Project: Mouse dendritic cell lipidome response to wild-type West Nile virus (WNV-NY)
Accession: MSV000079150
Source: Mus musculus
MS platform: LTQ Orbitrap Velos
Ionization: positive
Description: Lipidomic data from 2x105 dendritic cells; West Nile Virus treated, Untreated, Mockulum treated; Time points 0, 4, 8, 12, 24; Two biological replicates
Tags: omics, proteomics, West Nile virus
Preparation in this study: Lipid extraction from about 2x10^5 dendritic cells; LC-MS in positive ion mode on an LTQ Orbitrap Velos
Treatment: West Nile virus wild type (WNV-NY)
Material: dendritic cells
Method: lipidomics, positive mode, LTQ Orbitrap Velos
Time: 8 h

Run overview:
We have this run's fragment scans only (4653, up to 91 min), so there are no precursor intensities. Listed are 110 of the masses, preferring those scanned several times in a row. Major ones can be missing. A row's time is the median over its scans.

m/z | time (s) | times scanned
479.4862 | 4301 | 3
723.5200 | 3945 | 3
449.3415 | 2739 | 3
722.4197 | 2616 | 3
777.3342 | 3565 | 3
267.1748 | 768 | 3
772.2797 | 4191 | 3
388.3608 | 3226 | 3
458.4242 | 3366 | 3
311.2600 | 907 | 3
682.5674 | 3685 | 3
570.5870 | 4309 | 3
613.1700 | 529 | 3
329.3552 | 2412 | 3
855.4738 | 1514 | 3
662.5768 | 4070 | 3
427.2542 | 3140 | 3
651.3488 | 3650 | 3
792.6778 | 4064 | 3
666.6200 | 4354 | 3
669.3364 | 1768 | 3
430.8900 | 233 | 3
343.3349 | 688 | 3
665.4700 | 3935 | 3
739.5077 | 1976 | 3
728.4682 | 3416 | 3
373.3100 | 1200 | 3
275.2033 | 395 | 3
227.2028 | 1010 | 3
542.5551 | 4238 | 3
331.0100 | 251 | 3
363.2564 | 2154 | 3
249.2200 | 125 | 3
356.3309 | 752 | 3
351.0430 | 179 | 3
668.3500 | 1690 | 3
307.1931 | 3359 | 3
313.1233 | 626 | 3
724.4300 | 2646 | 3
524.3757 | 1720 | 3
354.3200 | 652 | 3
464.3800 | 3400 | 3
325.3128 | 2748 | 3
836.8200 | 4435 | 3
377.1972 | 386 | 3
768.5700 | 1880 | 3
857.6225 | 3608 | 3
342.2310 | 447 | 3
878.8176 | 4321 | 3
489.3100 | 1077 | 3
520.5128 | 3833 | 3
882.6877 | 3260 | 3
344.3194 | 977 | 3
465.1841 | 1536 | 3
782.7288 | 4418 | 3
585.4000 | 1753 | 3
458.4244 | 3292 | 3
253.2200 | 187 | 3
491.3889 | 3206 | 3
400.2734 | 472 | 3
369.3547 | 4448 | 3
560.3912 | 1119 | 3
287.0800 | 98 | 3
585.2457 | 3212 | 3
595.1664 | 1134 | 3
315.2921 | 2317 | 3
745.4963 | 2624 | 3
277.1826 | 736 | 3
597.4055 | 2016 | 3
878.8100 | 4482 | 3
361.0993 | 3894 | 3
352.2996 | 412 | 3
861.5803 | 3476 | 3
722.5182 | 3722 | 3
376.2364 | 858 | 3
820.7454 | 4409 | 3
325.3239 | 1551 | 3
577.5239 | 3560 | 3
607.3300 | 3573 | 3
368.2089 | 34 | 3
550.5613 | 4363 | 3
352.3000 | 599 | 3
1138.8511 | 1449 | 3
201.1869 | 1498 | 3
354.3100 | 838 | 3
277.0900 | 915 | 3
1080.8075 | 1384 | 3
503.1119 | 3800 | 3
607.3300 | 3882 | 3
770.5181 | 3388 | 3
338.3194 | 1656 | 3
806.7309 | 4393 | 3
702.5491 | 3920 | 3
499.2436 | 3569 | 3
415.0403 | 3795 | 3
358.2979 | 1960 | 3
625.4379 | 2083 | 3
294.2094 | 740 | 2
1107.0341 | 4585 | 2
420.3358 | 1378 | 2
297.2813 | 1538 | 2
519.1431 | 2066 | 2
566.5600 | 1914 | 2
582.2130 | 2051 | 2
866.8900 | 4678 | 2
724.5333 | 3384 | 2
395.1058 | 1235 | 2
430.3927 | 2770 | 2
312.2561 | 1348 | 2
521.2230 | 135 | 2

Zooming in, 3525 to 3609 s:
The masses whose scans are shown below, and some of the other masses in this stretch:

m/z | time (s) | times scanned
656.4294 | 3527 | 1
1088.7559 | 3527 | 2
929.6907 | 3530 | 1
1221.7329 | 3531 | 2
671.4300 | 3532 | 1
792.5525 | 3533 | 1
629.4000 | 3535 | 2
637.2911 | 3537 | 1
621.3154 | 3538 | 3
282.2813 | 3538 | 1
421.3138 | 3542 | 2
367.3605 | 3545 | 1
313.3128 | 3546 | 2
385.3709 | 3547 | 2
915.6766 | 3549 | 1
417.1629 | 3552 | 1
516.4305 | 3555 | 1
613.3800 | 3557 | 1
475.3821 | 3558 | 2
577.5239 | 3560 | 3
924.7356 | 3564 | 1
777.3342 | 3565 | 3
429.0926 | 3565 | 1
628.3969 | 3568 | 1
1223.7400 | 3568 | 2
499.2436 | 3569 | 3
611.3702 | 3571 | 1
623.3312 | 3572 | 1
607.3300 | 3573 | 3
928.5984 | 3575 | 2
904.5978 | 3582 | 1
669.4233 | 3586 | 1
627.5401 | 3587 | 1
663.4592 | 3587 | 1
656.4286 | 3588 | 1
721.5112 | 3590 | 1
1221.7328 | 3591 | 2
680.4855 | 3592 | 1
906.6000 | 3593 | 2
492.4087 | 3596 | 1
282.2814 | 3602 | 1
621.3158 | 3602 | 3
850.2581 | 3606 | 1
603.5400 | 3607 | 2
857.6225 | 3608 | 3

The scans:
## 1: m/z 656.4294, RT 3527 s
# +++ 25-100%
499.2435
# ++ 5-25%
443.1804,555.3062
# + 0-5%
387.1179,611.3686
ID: Tentative formulas, best first: C31H62NO13+, score 0.18. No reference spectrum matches.

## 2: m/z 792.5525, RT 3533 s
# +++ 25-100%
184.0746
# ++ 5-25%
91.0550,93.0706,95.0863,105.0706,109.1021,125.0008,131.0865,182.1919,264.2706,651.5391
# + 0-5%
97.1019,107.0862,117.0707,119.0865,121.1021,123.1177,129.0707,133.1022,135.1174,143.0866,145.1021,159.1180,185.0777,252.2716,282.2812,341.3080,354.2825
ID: Small ions: 131.0865 C10H11+, 109.1021 C8H13+, 105.0706 C8H9+, 95.0863 C7H11+, 93.0706 C7H9+, 91.0550 C7H7+. Formula: undetermined. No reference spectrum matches.

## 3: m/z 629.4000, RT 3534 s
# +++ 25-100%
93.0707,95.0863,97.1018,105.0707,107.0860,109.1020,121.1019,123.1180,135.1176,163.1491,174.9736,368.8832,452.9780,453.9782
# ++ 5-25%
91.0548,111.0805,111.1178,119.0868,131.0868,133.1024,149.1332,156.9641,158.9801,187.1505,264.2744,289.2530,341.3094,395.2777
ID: Small ions: 163.1491 C12H19+, 149.1332 C11H17+, 135.1176 C10H15+, 133.1024 C10H13+, 131.0868 C10H11+, 123.1180 C9H15+, 121.1019 C9H13+, 119.0868 C9H11+, 111.1178 C8H15+, 109.1020 C8H13+, 107.0860 C8H11+, 105.0707 C8H9+, 97.1018 C7H13+, 95.0863 C7H11+, 93.0707 C7H9+, 91.0548 C7H7+. Commonly read as 91.0548 (benzyl or tropylium), though other structures fit. Formula: undetermined. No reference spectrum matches.

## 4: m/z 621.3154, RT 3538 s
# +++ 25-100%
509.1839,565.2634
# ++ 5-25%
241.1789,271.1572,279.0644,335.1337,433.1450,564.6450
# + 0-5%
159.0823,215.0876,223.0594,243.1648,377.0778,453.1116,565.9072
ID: The ion is C33H51O7P2+. This scan alone may not settle the call.

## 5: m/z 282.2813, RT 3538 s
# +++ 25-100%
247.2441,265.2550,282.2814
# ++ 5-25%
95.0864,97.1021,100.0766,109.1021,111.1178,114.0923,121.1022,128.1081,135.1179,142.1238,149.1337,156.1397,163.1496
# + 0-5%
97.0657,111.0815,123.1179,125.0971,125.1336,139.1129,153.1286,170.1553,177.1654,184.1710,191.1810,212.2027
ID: A weak lead: FA 18:1 amide, C18H35NO, [M+H]+.
Peak formulas, by exact mass: 282.2814: precursor | 265.2550: C18H33O+ | 247.2441: C18H31+ | 212.2027: C13H26NO+ | 184.1710: C11H22NO+ | 170.1553: C10H20NO+ | 156.1397: C9H18NO+ | 153.1286: C10H17O+ | 149.1337: C11H17+ | 142.1238: C8H16NO+ | 139.1129: C9H15O+ | 135.1179: C10H15+ | 128.1081: C7H14NO+ | 125.1336: C9H17+ | 125.0971: C8H13O+ | 123.1179: C9H15+ | 121.1022: C9H13+ | 114.0923: C6H12NO+ | 111.1178: C8H15+ | 111.0815: C7H11O+ | 109.1021: C8H13+ | 100.0766: C5H10NO+ | 97.1021: C7H13+ | 97.0657: C6H9O+ | 95.0864: C7H11+

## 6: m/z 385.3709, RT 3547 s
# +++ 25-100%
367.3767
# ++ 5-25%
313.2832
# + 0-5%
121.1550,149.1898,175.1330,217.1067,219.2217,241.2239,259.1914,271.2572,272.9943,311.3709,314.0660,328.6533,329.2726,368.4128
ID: Best ion formula, uncertain: C24H49O3+. Another ion of the same compound would help confirm this. Much of the strong signal is not assigned to this ion.

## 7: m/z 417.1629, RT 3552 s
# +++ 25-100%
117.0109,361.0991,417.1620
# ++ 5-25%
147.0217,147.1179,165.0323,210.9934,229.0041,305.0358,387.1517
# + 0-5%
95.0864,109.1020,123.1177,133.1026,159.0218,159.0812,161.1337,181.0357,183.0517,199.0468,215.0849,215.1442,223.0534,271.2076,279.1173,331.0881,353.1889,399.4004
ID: Tentatively CC(C)(C)c1ccc(OP2OCC3(COP(O)OC3)CO2)c(C(C)(C)C)c1 or a related isomer (C19H30O6P2, [M+H]+).
Peak formulas, by exact mass: 417.1620: precursor | 387.1517: C18H29O5P2+ | 361.0991: C15H23O6P2+ | 331.0881: C14H21O5P2+ | 305.0358: C11H15O6P2+ | 229.0041: C5H11O6P2+ | 210.9934: C5H9O5P2+ | 147.1179: C11H15+ | 147.0217: C5H8O3P+
Ranked candidates for C19H30O6P2 [M+H]+: CC(C)(C)c1ccc(OP2OCC3(COP(O)OC3)CO2)c(C(C)(C)C)c1: 35% | CC(C)(C)c1cccc(C(C)(C)C)c1OP1OCC2(COP(O)OC2)CO1 (in silico): 3% | none of these: 62%

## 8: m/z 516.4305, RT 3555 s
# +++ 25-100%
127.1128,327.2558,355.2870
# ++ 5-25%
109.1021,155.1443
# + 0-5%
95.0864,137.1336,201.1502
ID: Likely formula C29H54O6 ([M+NH4]+, ion C29H58NO6+). Likely class: Glycerolipids.
Peak formulas, by exact mass: 355.2870: C21H39O4+ | 327.2558: C19H35O4+ | 155.1443: C10H19O+ | 127.1128: C8H15O+ | 109.1021: C8H13+

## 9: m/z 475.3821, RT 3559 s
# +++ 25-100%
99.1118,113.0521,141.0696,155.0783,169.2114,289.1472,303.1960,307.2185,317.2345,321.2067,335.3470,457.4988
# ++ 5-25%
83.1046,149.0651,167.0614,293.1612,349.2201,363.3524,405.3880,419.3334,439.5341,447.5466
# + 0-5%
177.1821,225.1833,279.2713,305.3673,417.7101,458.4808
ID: Best ion formula, uncertain: C30H51O4+. This scan alone may not settle the call. Much of the strong signal is not assigned to this ion.

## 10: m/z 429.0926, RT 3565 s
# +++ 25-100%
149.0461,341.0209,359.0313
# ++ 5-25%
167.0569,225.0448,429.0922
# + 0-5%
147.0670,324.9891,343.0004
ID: Likely siloxane background ion.

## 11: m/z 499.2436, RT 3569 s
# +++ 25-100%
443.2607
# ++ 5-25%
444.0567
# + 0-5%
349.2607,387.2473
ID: Best ion formula, uncertain: C32H36O3P+. This scan alone may not settle the call.

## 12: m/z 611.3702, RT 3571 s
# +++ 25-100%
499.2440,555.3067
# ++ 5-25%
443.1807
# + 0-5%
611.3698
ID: Best ion formula, uncertain: C40H52O3P+.
Peak formulas, by exact mass: 611.3698: precursor | 555.3067: C36H44O3P+ | 499.2440: C32H36O3P+ | 443.1807: C28H28O3P+
Ranked candidates for C40H51O3P [M+H]+: CC(C)(C)c1ccc(OP(Oc2ccc(-c3ccccc3)cc2)Oc2ccc(C(C)(C)C)cc2C(C)(C)C)c(C(C)(C)C)c1 (in silico): 10% | none of these: 90%

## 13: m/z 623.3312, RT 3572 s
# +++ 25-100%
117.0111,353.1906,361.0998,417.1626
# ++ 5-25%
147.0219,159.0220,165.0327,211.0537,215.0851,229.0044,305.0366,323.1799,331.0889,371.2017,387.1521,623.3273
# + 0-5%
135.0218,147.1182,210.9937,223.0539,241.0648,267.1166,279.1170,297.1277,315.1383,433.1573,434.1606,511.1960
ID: Tentative formulas, best first: C33H53O7P2+, score 0.72. The first would be C33H52O7P2 as [M+H]+. If C33H53O7P2+: peaks explained: 417.1626 C19H31O6P2+, 387.1521 C18H29O5P2+, 361.0998 C15H23O6P2+, 353.1906 C19H30O4P+, 331.0889 C14H21O5P2+, 323.1799 C18H28O3P+, 305.0366 C11H15O6P2+, 297.1277 C15H22O4P+, 229.0044 C5H11O6P2+, 215.0851 C10H16O3P+, 211.0537 C10H12O3P+, 165.0327 C5H10O4P+, 159.0220 C6H8O3P+, 147.0219 C5H8O3P+. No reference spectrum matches.

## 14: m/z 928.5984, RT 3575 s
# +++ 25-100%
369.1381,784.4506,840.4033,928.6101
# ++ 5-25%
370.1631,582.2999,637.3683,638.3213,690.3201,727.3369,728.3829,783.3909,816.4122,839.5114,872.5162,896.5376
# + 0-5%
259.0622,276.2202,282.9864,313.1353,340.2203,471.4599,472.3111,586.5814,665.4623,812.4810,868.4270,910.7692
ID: Best ion formula, uncertain: C49H87NO13P+.

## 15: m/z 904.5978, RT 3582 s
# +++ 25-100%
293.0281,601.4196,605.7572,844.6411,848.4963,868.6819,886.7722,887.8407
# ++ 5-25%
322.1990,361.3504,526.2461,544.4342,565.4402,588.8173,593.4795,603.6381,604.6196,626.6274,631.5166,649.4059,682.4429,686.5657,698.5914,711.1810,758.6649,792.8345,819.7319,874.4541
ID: Best ion formula, uncertain: C47H87NO13P+. Much of the strong signal is not assigned to this ion.

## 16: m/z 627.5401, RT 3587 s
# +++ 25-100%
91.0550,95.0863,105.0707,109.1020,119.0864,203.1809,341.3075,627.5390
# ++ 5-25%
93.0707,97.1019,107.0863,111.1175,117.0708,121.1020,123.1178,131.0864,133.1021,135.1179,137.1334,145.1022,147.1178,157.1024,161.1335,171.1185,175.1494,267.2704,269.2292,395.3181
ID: Best ion formula, uncertain: C41H71O4+.
Peak formulas, by exact mass: 627.5390: precursor | 395.3181: C24H43O4+ | 341.3075: C21H41O3+ | 269.2292: C20H29+ | 267.2704: C18H35O+ | 203.1809: C15H23+ | 175.1494: C13H19+ | 171.1185: C13H15+ | 161.1335: C12H17+ | 157.1024: C12H13+ | 147.1178: C11H15+ | 145.1022: C11H13+ | 137.1334: C10H17+ | 135.1179: C10H15+ | 133.1021: C10H13+ | 131.0864: C10H11+ | 123.1178: C9H15+ | 121.1020: C9H13+ | 119.0864: C9H11+ | 117.0708: C9H9+ | 111.1175: C8H15+ | 109.1020: C8H13+ | 107.0863: C8H11+ | 105.0707: C8H9+ | 97.1019: C7H13+ | 95.0863: C7H11+ | 93.0707: C7H9+ | 91.0550: C7H7+

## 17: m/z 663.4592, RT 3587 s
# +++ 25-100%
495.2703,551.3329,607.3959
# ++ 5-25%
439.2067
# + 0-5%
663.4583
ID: Likely Tris(2,4-di-tert-butylphenyl)phosphate, CC(C)(C)c1ccc(OP(=O)(Oc2ccc(C(C)(C)C)cc2C(C)(C)C)Oc2ccc(C(C)(C)C)cc2C(C)(C)C)c(C(C)(C)C)c1 (C42H63O4P, [M+H]+). Likely class: Organic phosphoric acids and derivatives.
Peak formulas, by exact mass: 663.4583: precursor | 607.3959: C38H56O4P+ | 551.3329: C34H48O4P+ | 495.2703: C30H40O4P+ | 439.2067: C26H32O4P+
Ranked candidates for C42H63O4P [M+H]+: Tris(2,4-di-tert-butylphenyl)phosphate, CC(C)(C)c1ccc(OP(=O)(Oc2ccc(C(C)(C)C)cc2C(C)(C)C)Oc2ccc(C(C)(C)C)cc2C(C)(C)C)c(C(C)(C)C)c1: 80% | tris(3,5-ditert-butylphenyl) phosphate, CC(C)(C)c1cc(OP(=O)(Oc2cc(C(C)(C)C)cc(C(C)(C)C)c2)Oc2cc(C(C)(C)C)cc(C(C)(C)C)c2)cc(C(C)(C)C)c1: 4% | none of these: 16%

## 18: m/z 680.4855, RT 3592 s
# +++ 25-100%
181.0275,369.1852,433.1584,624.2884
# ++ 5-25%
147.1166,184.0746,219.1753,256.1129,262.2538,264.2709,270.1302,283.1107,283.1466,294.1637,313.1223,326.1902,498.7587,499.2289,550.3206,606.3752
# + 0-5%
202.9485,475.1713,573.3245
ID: Best ion formula, uncertain: C42H67NO4P+. The call may need more than this one scan.

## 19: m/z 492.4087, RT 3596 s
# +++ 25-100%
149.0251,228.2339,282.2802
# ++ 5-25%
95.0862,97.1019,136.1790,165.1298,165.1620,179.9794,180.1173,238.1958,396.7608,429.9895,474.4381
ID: Best ion formula, uncertain: C30H54NO4+.
Peak formulas, by exact mass: 228.2339: C14H30NO+ | 149.0251: C8H5O3+ | 97.1019: C7H13+ | 95.0862: C7H11+

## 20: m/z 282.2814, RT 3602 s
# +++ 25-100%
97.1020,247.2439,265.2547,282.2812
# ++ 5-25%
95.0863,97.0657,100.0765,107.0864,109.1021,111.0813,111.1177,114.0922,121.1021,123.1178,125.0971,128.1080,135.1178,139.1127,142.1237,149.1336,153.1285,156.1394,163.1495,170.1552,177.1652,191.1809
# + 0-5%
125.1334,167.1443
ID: A weak lead: FA 18:1 amide, C18H35NO, [M+H]+.
Peak formulas, by exact mass: 282.2812: precursor | 265.2547: C18H33O+ | 247.2439: C18H31+ | 170.1552: C10H20NO+ | 167.1443: C11H19O+ | 156.1394: C9H18NO+ | 153.1285: C10H17O+ | 149.1336: C11H17+ | 142.1237: C8H16NO+ | 139.1127: C9H15O+ | 135.1178: C10H15+ | 128.1080: C7H14NO+ | 125.1334: C9H17+ | 125.0971: C8H13O+ | 123.1178: C9H15+ | 121.1021: C9H13+ | 114.0922: C6H12NO+ | 111.1177: C8H15+ | 111.0813: C7H11O+ | 109.1021: C8H13+ | 107.0864: C8H11+ | 100.0765: C5H10NO+ | 97.1020: C7H13+ | 97.0657: C6H9O+ | 95.0863: C7H11+

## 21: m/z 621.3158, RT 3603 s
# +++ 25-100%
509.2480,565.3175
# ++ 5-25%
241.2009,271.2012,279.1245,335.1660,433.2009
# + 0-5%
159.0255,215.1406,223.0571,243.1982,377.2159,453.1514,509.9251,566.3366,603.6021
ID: The ion is C33H51O7P2+. This scan alone may not settle the call.

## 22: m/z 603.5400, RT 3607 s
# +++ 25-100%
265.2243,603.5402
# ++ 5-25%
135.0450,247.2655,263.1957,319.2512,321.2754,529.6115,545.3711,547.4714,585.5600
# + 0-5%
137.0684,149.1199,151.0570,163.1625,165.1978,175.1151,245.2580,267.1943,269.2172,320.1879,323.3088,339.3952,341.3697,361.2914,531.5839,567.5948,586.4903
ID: The ion is C39H71O4+. This scan alone may not settle the call. Much of the strong signal is not assigned to this ion.

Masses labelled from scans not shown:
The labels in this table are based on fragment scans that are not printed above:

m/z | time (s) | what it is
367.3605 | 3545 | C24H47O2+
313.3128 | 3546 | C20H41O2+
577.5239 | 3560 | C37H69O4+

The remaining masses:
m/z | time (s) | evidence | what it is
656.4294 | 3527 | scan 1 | unknown
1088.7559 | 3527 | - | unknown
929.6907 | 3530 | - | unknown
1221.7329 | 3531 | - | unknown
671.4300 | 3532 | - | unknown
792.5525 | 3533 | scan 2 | unknown
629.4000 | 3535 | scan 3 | unknown
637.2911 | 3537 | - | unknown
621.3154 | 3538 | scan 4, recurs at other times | probably C33H51O7P2+ (perhaps background, or a peak's tail)
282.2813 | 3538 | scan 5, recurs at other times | tentatively FA 18:1 amide, C18H35NO [M+H]+, usually a lab contaminant (perhaps background, or a peak's tail)
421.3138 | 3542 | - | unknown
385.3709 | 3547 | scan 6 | tentatively C24H49O3+ (the spectrum may be mixed)
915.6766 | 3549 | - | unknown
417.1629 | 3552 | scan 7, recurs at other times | tentatively CC(C)(C)c1ccc(OP2OCC3(COP(O)OC3)CO2)c(C(C)(C)C)c1 or an isomer, C19H30O6P2 [M+H]+, usually a lab contaminant (perhaps background, or a peak's tail)
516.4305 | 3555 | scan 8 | probably C29H54O6 [M+NH4]+
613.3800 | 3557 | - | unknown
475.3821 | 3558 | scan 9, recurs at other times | tentatively C30H51O4+ (the spectrum may be mixed) (perhaps background, or a peak's tail)
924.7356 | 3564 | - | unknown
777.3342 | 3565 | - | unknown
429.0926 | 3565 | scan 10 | probably a siloxane background ion
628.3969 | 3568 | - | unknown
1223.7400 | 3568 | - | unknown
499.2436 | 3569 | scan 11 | tentatively C32H36O3P+
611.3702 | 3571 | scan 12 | tentatively C40H52O3P+
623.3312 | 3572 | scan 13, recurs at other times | unknown (perhaps background, or a peak's tail)
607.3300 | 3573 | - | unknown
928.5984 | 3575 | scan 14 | tentatively C49H87NO13P+
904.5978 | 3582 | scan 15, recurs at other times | tentatively C47H87NO13P+ (the spectrum may be mixed) (perhaps background, or a peak's tail)
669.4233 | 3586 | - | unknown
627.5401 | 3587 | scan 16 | tentatively C41H71O4+
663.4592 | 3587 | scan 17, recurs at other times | likely Tris(2,4-di-tert-butylphenyl)phosphate, C42H63O4P [M+H]+, usually a lab contaminant (perhaps background, or a peak's tail)
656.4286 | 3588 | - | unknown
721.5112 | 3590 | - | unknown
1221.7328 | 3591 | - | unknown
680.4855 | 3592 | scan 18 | tentatively C42H67NO4P+
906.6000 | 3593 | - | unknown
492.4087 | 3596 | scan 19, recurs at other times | tentatively C30H54NO4+ (perhaps background, or a peak's tail)
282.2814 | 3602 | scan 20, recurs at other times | tentatively FA 18:1 amide, C18H35NO [M+H]+, usually a lab contaminant (perhaps background, or a peak's tail)
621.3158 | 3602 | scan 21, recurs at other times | probably C33H51O7P2+ (perhaps background, or a peak's tail)
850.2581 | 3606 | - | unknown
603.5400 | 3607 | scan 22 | probably C39H71O4+ (the spectrum may be mixed)
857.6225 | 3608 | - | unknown